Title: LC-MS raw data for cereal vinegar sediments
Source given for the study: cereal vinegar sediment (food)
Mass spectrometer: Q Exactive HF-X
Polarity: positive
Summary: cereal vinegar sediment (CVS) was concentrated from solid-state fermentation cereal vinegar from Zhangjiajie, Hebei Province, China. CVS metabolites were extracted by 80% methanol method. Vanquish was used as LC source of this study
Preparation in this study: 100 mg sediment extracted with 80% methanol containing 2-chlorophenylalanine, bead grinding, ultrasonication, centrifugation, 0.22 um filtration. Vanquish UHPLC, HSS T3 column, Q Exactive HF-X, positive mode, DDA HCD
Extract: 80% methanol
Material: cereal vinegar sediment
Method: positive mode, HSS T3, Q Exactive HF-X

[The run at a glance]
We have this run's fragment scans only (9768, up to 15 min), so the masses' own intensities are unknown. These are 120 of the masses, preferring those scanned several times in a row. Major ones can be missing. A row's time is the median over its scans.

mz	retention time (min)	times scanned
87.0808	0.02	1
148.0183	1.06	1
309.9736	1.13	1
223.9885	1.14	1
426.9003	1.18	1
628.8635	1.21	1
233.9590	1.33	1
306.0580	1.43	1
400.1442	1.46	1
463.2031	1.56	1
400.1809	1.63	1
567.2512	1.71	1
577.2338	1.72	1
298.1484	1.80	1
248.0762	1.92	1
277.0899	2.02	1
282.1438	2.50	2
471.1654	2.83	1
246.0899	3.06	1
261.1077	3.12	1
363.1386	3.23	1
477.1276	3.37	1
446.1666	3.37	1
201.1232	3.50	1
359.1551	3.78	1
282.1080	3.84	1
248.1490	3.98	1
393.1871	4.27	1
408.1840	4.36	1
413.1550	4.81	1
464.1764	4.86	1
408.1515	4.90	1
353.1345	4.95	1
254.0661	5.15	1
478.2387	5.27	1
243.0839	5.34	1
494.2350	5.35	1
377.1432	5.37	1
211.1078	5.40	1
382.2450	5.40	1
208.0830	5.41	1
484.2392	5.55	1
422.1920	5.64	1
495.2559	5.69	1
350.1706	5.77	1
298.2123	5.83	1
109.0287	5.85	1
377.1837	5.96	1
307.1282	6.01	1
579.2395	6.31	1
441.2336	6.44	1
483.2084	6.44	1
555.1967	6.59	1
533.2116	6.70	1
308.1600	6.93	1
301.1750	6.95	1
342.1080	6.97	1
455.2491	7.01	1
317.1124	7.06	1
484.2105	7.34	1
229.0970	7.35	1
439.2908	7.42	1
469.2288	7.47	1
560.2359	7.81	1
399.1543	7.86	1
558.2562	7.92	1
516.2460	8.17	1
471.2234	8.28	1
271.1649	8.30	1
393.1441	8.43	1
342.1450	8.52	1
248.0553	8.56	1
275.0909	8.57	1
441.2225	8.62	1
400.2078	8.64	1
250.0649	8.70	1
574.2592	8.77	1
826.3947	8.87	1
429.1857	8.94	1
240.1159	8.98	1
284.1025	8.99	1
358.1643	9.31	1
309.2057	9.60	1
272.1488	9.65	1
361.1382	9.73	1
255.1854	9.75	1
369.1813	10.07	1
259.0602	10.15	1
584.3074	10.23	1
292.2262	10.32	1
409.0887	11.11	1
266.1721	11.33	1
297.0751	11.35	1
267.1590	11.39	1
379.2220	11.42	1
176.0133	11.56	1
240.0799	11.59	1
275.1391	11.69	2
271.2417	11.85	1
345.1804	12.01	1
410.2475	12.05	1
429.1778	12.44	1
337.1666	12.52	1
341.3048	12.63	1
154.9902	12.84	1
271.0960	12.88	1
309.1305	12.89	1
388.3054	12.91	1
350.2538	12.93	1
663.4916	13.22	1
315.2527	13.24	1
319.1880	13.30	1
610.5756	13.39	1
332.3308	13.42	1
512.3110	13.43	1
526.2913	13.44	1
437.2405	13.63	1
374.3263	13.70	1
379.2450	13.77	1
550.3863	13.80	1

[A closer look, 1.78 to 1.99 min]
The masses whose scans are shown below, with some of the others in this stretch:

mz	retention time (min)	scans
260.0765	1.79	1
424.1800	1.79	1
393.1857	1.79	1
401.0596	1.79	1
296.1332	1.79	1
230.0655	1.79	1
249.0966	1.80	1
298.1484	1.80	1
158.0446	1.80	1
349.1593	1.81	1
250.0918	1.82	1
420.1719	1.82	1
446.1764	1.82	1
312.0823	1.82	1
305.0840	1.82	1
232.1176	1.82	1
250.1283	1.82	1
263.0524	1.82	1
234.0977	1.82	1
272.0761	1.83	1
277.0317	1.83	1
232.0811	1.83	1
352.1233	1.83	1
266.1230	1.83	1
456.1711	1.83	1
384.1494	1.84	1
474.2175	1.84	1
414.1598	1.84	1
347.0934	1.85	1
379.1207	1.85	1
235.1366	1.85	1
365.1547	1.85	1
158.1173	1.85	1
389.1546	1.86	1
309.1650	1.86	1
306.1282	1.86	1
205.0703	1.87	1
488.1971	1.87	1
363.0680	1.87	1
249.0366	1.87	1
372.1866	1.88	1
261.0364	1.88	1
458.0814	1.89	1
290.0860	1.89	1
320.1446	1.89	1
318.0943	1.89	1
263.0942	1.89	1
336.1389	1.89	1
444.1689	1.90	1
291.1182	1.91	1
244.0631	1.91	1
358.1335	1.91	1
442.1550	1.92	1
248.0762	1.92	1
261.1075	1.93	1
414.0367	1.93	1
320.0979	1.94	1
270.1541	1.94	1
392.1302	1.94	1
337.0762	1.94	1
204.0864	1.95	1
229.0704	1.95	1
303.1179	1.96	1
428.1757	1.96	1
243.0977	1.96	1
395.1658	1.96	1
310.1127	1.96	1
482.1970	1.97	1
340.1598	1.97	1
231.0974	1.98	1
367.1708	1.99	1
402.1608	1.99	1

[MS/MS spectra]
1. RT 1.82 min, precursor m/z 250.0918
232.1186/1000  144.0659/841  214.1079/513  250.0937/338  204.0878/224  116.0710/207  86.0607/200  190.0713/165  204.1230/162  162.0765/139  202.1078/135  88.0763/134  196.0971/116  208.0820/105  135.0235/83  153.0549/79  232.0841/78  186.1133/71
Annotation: The ion is C9H16NO7+.
Peak formulas, by exact mass:
  m/z 86.0607 C4H8NO+ loss of C5H8O6
  m/z 88.0763 C4H10NO+ loss of C5H6O6
  m/z 116.0710 C5H10NO2+ loss of C4H6O5
  m/z 144.0659 C6H10NO3+ loss of C3H6O4
  m/z 153.0549 C8H9O3+
  m/z 162.0765 C6H12NO4+ loss of C3H4O3
  m/z 190.0713 C7H12NO5+ loss of C2H4O2
  m/z 204.0878 C8H14NO5+ loss of CH2O2
  m/z 208.0820 C7H14NO6+ loss of C2H2O
  m/z 250.0937 C9H16NO7+ precursor

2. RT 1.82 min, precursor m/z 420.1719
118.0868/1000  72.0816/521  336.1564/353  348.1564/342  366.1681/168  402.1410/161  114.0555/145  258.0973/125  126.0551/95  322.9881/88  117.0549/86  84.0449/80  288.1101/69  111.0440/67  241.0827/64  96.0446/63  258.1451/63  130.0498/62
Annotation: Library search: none. Formula: undetermined. By mass alone: 126.0551 C6H8NO2+, 118.0868 C5H12NO2+, 117.0549 C5H9O3+, 114.0555 C5H8NO2+, 111.0440 C6H7O2+, 96.0446 C5H6NO+, 84.0449 C4H6NO+, 72.0816 C4H10N+.

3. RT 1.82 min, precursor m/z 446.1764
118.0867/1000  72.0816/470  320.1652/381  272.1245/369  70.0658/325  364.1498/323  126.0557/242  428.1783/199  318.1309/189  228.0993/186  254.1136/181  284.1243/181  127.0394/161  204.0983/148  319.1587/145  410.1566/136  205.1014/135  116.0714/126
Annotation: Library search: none. Formula: undetermined. Losses from the precursor: 2 H2O to 410.1566, C6H10O5 to 284.1243. By mass alone: 127.0394 C6H7O3+, 126.0557 C6H8NO2+, 118.0867 C5H12NO2+, 116.0714 C5H10NO2+, 72.0816 C4H10N+, 70.0658 C4H8N+.

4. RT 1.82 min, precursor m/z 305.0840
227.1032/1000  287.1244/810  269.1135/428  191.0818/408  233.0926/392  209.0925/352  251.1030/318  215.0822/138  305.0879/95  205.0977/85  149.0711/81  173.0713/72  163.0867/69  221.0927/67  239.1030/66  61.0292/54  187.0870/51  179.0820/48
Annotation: Probably not a sample metabolite as such: calcium adduct ion, CaC10H21N2O4S+.

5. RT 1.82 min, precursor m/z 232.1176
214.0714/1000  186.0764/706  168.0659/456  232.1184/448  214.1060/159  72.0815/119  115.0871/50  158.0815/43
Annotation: The ion is C10H18NO5+.
Peak formulas, by exact mass:
  m/z 72.0815 C4H10N+ loss of C6H8O5
  m/z 158.0815 C7H12NO3+ loss of C3H6O2
  m/z 168.0659 C8H10NO3+
  m/z 186.0764 C8H12NO4+ loss of C2H6O
  m/z 232.1184 C10H18NO5+ precursor

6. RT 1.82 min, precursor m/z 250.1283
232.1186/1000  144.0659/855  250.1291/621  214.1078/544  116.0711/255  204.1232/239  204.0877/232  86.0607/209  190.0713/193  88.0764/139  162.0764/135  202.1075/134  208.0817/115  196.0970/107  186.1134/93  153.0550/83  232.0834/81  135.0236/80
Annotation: The ion is C10H20NO6+.
Peak formulas, by exact mass:
  m/z 86.0607 C4H8NO+ loss of C6H12O5
  m/z 88.0764 C4H10NO+ loss of C6H10O5
  m/z 116.0711 C5H10NO2+ loss of C5H10O4
  m/z 144.0659 C6H10NO3+ loss of C4H10O3
  m/z 153.0550 C8H9O3+
  m/z 162.0764 C6H12NO4+ loss of C4H8O2
  m/z 186.1134 C9H16NO3+ loss of CH2O2 + H2O
  m/z 190.0713 C7H12NO5+ loss of C3H8O
  m/z 196.0970 C10H14NO3+ loss of 3 H2O
  m/z 202.1075 C9H16NO4+ loss of CH4O2
  m/z 204.0877 C8H14NO5+ loss of C2H6O
  m/z 204.1232 C9H18NO4+ loss of CH2O2
  m/z 208.0817 C7H14NO6+ loss of C3H6
  m/z 214.1078 C10H16NO4+ loss of 2 H2O
  m/z 232.1186 C10H18NO5+ loss of H2O
  m/z 250.1291 C10H20NO6+ precursor

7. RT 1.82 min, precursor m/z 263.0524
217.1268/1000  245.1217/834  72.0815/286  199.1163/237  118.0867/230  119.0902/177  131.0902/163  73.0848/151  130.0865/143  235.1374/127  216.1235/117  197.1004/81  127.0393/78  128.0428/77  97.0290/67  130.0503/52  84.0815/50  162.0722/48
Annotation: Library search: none. Formula: undetermined. By mass alone: 130.0865 C6H12NO2+, 130.0503 C5H8NO3+, 127.0393 C6H7O3+, 118.0867 C5H12NO2+, 97.0290 C5H5O2+.

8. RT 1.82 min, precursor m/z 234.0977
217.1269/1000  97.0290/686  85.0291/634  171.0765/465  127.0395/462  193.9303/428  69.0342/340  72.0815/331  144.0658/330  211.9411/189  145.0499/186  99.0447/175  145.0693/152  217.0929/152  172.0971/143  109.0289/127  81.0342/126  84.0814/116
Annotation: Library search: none. Formula: undetermined. By mass alone: 172.0971 C8H14NO3+, 145.0499 C6H9O4+, 144.0658 C6H10NO3+, 127.0395 C6H7O3+, 99.0447 C5H7O2+, 97.0290 C5H5O2+, 85.0291 C4H5O2+, 84.0814 C5H10N+, 81.0342 C5H5O+, 72.0815 C4H10N+, 69.0342 C4H5O+.

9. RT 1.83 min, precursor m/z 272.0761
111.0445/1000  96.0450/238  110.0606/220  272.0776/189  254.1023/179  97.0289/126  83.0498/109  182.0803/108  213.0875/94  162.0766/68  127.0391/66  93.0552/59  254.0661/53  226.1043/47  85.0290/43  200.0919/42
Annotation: Tentative composition C11H14NO7+.
Peak formulas, by exact mass:
  m/z 83.0498 C5H7O+ loss of C6H7NO6
  m/z 85.0290 C4H5O2+ loss of C7H9NO5
  m/z 93.0552 C3H9O3+ loss of C8H5NO4
  m/z 96.0450 C5H6NO+ loss of C6H8O6
  m/z 97.0289 C5H5O2+ loss of C6H9NO5
  m/z 110.0606 C6H8NO+ loss of C5H6O6
  m/z 111.0445 C6H7O2+ loss of C5H7NO5
  m/z 127.0391 C6H7O3+ loss of C5H7NO4
  m/z 200.0919 C9H14NO4+ loss of C2O3
  m/z 254.0661 C11H12NO6+ loss of H2O
  m/z 272.0776 C11H14NO7+ precursor

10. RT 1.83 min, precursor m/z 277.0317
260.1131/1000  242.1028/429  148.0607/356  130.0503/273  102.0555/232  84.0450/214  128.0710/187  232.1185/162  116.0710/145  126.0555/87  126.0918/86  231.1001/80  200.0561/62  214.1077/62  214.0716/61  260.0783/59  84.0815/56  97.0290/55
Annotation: Tentative composition C11H10NaO7+. This ion alone may not settle the call. Some main peaks are unassigned, so the spectrum may be mixed.

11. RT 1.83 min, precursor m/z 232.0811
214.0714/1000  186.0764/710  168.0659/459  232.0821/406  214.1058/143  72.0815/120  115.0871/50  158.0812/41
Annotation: The ion is C9H14NO6+. Class: Carboxylic acids and derivatives.
Peak formulas, by exact mass:
  m/z 72.0815 C4H10N+ loss of C5H4O6
  m/z 158.0812 C7H12NO3+ loss of C2H2O3
  m/z 168.0659 C8H10NO3+ loss of CH2O2 + H2O
  m/z 186.0764 C8H12NO4+ loss of CH2O2
  m/z 214.0714 C9H12NO5+ loss of H2O
  m/z 232.0821 C9H14NO6+ precursor

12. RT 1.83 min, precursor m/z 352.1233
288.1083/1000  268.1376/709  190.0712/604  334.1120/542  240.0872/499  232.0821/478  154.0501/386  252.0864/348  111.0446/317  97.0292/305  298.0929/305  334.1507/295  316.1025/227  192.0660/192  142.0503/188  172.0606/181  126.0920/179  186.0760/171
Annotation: Ion C13H22NO10+, likely [M+H]+ of C13H21NO10; structure open.
Peak formulas, by exact mass:
  m/z 97.0292 C5H5O2+
  m/z 111.0446 C6H7O2+
  m/z 126.0920 C7H12NO+
  m/z 142.0503 C6H8NO3+
  m/z 154.0501 C7H8NO3+ loss of C6H14O7
  m/z 172.0606 C7H10NO4+ loss of C6H12O6
  m/z 186.0760 C8H12NO4+ loss of C5H10O6
  m/z 190.0712 C7H12NO5+ loss of C6H10O5
  m/z 192.0660 C10H10NO3+
  m/z 232.0821 C9H14NO6+ loss of C4H8O4
  m/z 240.0872 C11H14NO5+
  m/z 288.1083 C12H18NO7+ loss of CH2O2 + H2O
  m/z 298.0929 C13H16NO7+ loss of 3 H2O

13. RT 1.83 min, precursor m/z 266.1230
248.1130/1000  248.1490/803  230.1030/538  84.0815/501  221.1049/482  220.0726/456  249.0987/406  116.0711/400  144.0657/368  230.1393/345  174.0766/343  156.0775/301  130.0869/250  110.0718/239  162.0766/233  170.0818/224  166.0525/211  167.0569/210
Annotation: Ion C10H20NO7+, likely [M+H]+ of C10H19NO7; structure open.
Peak formulas, by exact mass:
  m/z 84.0815 C5H10N+ loss of C5H10O7
  m/z 116.0711 C5H10NO2+ loss of C5H10O5
  m/z 130.0869 C6H12NO2+ loss of C4H8O5
  m/z 144.0657 C6H10NO3+ loss of C4H10O4
  m/z 162.0766 C6H12NO4+ loss of C4H8O3
  m/z 170.0818 C8H12NO3+
  m/z 174.0766 C7H12NO4+ loss of C3H8O3
  m/z 230.1030 C10H16NO5+ loss of 2 H2O
  m/z 248.1130 C10H18NO6+ loss of H2O
  m/z 249.0987 C10H17O7+ loss of NH3

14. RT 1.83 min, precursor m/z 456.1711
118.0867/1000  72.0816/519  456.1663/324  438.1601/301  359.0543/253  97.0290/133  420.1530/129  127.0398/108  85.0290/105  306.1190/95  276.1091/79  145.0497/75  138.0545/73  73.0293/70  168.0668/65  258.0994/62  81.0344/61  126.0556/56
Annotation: Ion C17H30NO13+, likely [M+H]+ of C17H29NO13; structure open.
Peak formulas, by exact mass:
  m/z 72.0816 C4H10N+
  m/z 73.0293 C3H5O2+
  m/z 81.0344 C5H5O+
  m/z 85.0290 C4H5O2+
  m/z 97.0290 C5H5O2+
  m/z 118.0867 C5H12NO2+
  m/z 126.0556 C6H8NO2+
  m/z 127.0398 C6H7O3+
  m/z 145.0497 C6H9O4+
  m/z 168.0668 C8H10NO3+
  m/z 276.1091 C11H18NO7+ loss of C6H12O6
  m/z 306.1190 C12H20NO8+ loss of C5H10O5
  m/z 420.1530 C17H26NO11+ loss of 2 H2O

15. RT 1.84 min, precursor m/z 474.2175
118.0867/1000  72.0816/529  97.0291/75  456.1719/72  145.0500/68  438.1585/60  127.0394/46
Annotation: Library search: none. Formula: undetermined. By mass alone: 145.0500 C6H9O4+, 118.0867 C5H12NO2+, 97.0291 C5H5O2+, 72.0816 C4H10N+.

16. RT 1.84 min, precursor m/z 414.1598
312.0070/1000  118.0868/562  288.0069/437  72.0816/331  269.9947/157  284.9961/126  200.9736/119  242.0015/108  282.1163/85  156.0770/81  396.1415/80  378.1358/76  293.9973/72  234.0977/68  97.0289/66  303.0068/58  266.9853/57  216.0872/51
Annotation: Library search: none. Formula: undetermined. By mass alone: 156.0770 C6H10N3O2+, 118.0868 C5H12NO2+, 97.0289 C5H5O2+, 72.0816 C4H10N+.

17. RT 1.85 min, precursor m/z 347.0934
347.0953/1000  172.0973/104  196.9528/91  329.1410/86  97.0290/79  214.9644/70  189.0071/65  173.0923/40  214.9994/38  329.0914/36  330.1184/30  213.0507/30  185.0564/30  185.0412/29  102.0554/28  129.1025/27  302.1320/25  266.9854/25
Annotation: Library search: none. Formula: undetermined. Losses from the precursor: C6H10O5 to 185.0412. By mass alone: 129.1025 C6H13N2O+, 102.0554 C4H8NO2+, 97.0290 C5H5O2+.

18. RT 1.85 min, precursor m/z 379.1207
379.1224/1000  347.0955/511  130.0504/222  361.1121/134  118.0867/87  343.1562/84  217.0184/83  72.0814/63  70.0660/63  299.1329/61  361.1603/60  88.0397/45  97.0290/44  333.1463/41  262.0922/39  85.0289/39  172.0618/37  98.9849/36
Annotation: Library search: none. Formula: undetermined. Losses from the precursor: H2O to 361.1121, CH4O to 347.0955. By mass alone: 130.0504 C5H8NO3+, 118.0867 C5H12NO2+, 97.0290 C5H5O2+, 88.0397 C3H6NO2+, 85.0289 C4H5O2+, 72.0814 C4H10N+.

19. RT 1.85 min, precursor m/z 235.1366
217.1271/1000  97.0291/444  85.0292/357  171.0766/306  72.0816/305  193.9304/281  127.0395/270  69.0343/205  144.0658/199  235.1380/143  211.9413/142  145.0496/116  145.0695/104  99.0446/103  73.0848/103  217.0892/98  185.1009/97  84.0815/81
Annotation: Ion C10H20NO5+, likely [M+H]+ of C10H19NO5; structure open. What was isolated is the M+1 isotope of that ion.

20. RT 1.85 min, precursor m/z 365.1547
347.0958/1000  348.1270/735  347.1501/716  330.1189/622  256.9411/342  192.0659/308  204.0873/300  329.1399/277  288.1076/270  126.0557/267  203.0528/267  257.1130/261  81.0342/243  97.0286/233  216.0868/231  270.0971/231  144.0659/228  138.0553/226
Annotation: Probably not a sample metabolite as such: calcium adduct ion, CaC14H31NO5S+.

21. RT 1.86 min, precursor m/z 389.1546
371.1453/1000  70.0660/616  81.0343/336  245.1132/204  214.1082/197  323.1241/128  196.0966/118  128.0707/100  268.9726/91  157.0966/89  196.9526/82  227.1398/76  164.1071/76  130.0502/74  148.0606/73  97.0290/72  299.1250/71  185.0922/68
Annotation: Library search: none. Formula: undetermined. Losses from the precursor: H2O to 371.1453. By mass alone: 130.0502 C5H8NO3+, 128.0707 C6H10NO2+, 97.0290 C5H5O2+, 81.0343 C5H5O+, 70.0660 C4H8N+.

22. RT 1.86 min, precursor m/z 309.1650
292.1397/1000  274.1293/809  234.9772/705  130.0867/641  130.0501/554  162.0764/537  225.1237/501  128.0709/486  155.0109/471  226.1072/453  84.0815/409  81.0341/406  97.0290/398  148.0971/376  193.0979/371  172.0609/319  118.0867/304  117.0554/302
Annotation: Tentative composition C12H25N2O7+.
Peak formulas, by exact mass:
  m/z 81.0341 C5H5O+
  m/z 84.0815 C5H10N+
  m/z 97.0290 C5H5O2+
  m/z 117.0554 C5H9O3+ loss of C7H16N2O4
  m/z 118.0867 C5H12NO2+ loss of C7H13NO5
  m/z 128.0709 C6H10NO2+ loss of C6H15NO5
  m/z 130.0501 C5H8NO3+ loss of C7H17NO4
  m/z 130.0867 C6H12NO2+ loss of C6H13NO5
  m/z 148.0971 C6H14NO3+ loss of C6H11NO4
  m/z 162.0764 C6H12NO4+ loss of C6H13NO3
  m/z 193.0979 C10H13N2O2+
  m/z 225.1237 C11H17N2O3+
  m/z 274.1293 C12H20NO6+ loss of H2O + NH3
  m/z 292.1397 C12H22NO7+ loss of NH3

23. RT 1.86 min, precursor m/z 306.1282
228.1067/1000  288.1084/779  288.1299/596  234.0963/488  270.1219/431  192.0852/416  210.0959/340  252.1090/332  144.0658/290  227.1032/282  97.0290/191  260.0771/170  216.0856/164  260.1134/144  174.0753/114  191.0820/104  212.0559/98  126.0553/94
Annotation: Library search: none. Formula: undetermined. By mass alone: 144.0658 C6H10NO3+, 126.0553 C6H8NO2+, 97.0290 C5H5O2+.

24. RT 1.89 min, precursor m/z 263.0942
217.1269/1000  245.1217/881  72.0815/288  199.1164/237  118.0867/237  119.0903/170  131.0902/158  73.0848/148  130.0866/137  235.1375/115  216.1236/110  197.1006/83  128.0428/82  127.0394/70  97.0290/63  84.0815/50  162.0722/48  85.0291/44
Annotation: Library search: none. Formula: undetermined. By mass alone: 127.0394 C6H7O3+, 97.0290 C5H5O2+, 72.0815 C4H10N+.

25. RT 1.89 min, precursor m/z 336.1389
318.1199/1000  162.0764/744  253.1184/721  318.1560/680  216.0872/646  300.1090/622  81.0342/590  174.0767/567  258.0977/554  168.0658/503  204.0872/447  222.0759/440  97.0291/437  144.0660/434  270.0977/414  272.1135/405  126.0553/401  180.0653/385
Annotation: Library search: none. Formula: undetermined. By mass alone: 174.0767 C7H12NO4+, 168.0658 C8H10NO3+, 144.0660 C6H10NO3+, 126.0553 C6H8NO2+, 97.0291 C5H5O2+, 81.0342 C5H5O+.

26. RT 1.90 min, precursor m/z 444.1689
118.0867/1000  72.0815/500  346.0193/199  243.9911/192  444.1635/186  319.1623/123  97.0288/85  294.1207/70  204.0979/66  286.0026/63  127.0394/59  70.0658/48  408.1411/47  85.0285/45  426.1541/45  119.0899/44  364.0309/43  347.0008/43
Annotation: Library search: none. Formula: undetermined. By mass alone: 127.0394 C6H7O3+, 118.0867 C5H12NO2+, 97.0288 C5H5O2+, 72.0815 C4H10N+.

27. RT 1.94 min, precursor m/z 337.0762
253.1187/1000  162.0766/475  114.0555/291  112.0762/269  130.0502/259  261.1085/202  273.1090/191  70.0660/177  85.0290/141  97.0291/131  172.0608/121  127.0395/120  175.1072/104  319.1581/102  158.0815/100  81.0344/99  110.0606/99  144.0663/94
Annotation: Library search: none. Formula: undetermined. By mass alone: 162.0766 C6H12NO4+, 158.0815 C7H12NO3+, 144.0663 C6H10NO3+, 130.0502 C5H8NO3+, 127.0395 C6H7O3+, 114.0555 C5H8NO2+, 112.0762 C6H10NO+, 110.0606 C6H8NO+, 97.0291 C5H5O2+, 85.0290 C4H5O2+.

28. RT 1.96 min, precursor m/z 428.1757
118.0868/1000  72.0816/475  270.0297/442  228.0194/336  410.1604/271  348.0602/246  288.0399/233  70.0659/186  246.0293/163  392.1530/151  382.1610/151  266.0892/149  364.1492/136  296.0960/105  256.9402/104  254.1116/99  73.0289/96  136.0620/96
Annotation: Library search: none. Formula: undetermined. By mass alone: 136.0620 C5H6N5+, 118.0868 C5H12NO2+, 73.0289 C3H5O2+, 72.0816 C4H10N+, 70.0659 C4H8N+.

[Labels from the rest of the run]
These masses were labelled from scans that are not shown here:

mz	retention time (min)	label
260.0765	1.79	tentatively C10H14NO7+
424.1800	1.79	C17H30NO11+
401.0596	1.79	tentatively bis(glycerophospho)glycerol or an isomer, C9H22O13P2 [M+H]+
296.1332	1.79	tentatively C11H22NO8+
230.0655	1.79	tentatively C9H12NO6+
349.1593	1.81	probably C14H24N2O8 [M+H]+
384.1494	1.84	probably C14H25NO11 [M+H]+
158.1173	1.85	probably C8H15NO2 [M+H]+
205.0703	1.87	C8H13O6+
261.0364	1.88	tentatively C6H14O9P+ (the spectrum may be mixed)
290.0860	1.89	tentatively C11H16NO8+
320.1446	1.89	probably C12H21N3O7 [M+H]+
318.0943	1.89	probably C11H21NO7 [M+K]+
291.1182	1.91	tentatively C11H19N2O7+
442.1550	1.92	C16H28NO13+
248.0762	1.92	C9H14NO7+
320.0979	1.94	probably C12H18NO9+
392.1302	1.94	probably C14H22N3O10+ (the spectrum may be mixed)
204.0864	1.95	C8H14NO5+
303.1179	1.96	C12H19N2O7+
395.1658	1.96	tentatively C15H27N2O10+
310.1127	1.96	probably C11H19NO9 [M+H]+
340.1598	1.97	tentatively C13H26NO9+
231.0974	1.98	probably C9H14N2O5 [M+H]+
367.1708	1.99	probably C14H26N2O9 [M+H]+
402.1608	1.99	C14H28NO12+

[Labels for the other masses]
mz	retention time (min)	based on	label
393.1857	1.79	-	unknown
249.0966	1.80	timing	probably [M+H-NH3]+ of the molecule that gives 266.1230 (C10H19NO7)
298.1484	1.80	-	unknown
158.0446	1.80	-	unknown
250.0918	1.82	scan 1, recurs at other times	C9H16NO7+ (perhaps background, or a peak's tail)
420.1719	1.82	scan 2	unknown
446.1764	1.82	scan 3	unknown
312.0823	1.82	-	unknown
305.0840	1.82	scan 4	probably a calcium adduct ion
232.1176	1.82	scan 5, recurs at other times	C10H18NO5+ (perhaps background, or a peak's tail)
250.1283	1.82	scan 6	C10H20NO6+
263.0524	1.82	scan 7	unknown
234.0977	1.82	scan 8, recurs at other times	unknown (perhaps background, or a peak's tail)
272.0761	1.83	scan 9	tentatively C11H14NO7+
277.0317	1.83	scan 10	tentatively C11H10NaO7+ (the spectrum may be mixed)
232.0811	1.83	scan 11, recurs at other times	C9H14NO6+ (perhaps background, or a peak's tail)
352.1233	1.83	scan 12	probably C13H21NO10 [M+H]+
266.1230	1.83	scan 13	probably C10H19NO7 [M+H]+
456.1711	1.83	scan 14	probably C17H29NO13 [M+H]+
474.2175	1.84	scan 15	unknown
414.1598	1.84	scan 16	unknown
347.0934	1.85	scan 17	unknown
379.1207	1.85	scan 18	unknown
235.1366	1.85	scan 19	perhaps an isotope peak of C10H20NO5+
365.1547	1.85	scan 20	probably a calcium adduct ion
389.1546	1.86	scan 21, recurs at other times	unknown (perhaps background, or a peak's tail)
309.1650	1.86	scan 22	tentatively C12H25N2O7+
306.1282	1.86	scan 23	unknown
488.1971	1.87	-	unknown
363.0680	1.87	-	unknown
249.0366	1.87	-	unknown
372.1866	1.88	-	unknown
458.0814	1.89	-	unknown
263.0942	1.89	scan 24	unknown
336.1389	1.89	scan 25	unknown
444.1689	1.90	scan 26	unknown
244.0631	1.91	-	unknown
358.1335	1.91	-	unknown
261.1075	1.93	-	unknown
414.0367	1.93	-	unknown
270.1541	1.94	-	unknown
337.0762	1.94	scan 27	unknown
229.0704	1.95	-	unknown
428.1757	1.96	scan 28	unknown
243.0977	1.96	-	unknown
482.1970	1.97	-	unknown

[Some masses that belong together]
- At 1.83 min, 2 masses probably come from one molecule, C10H19NO7: 266.1230 [M+H]+ and 249.0966 [M+H-NH3]+.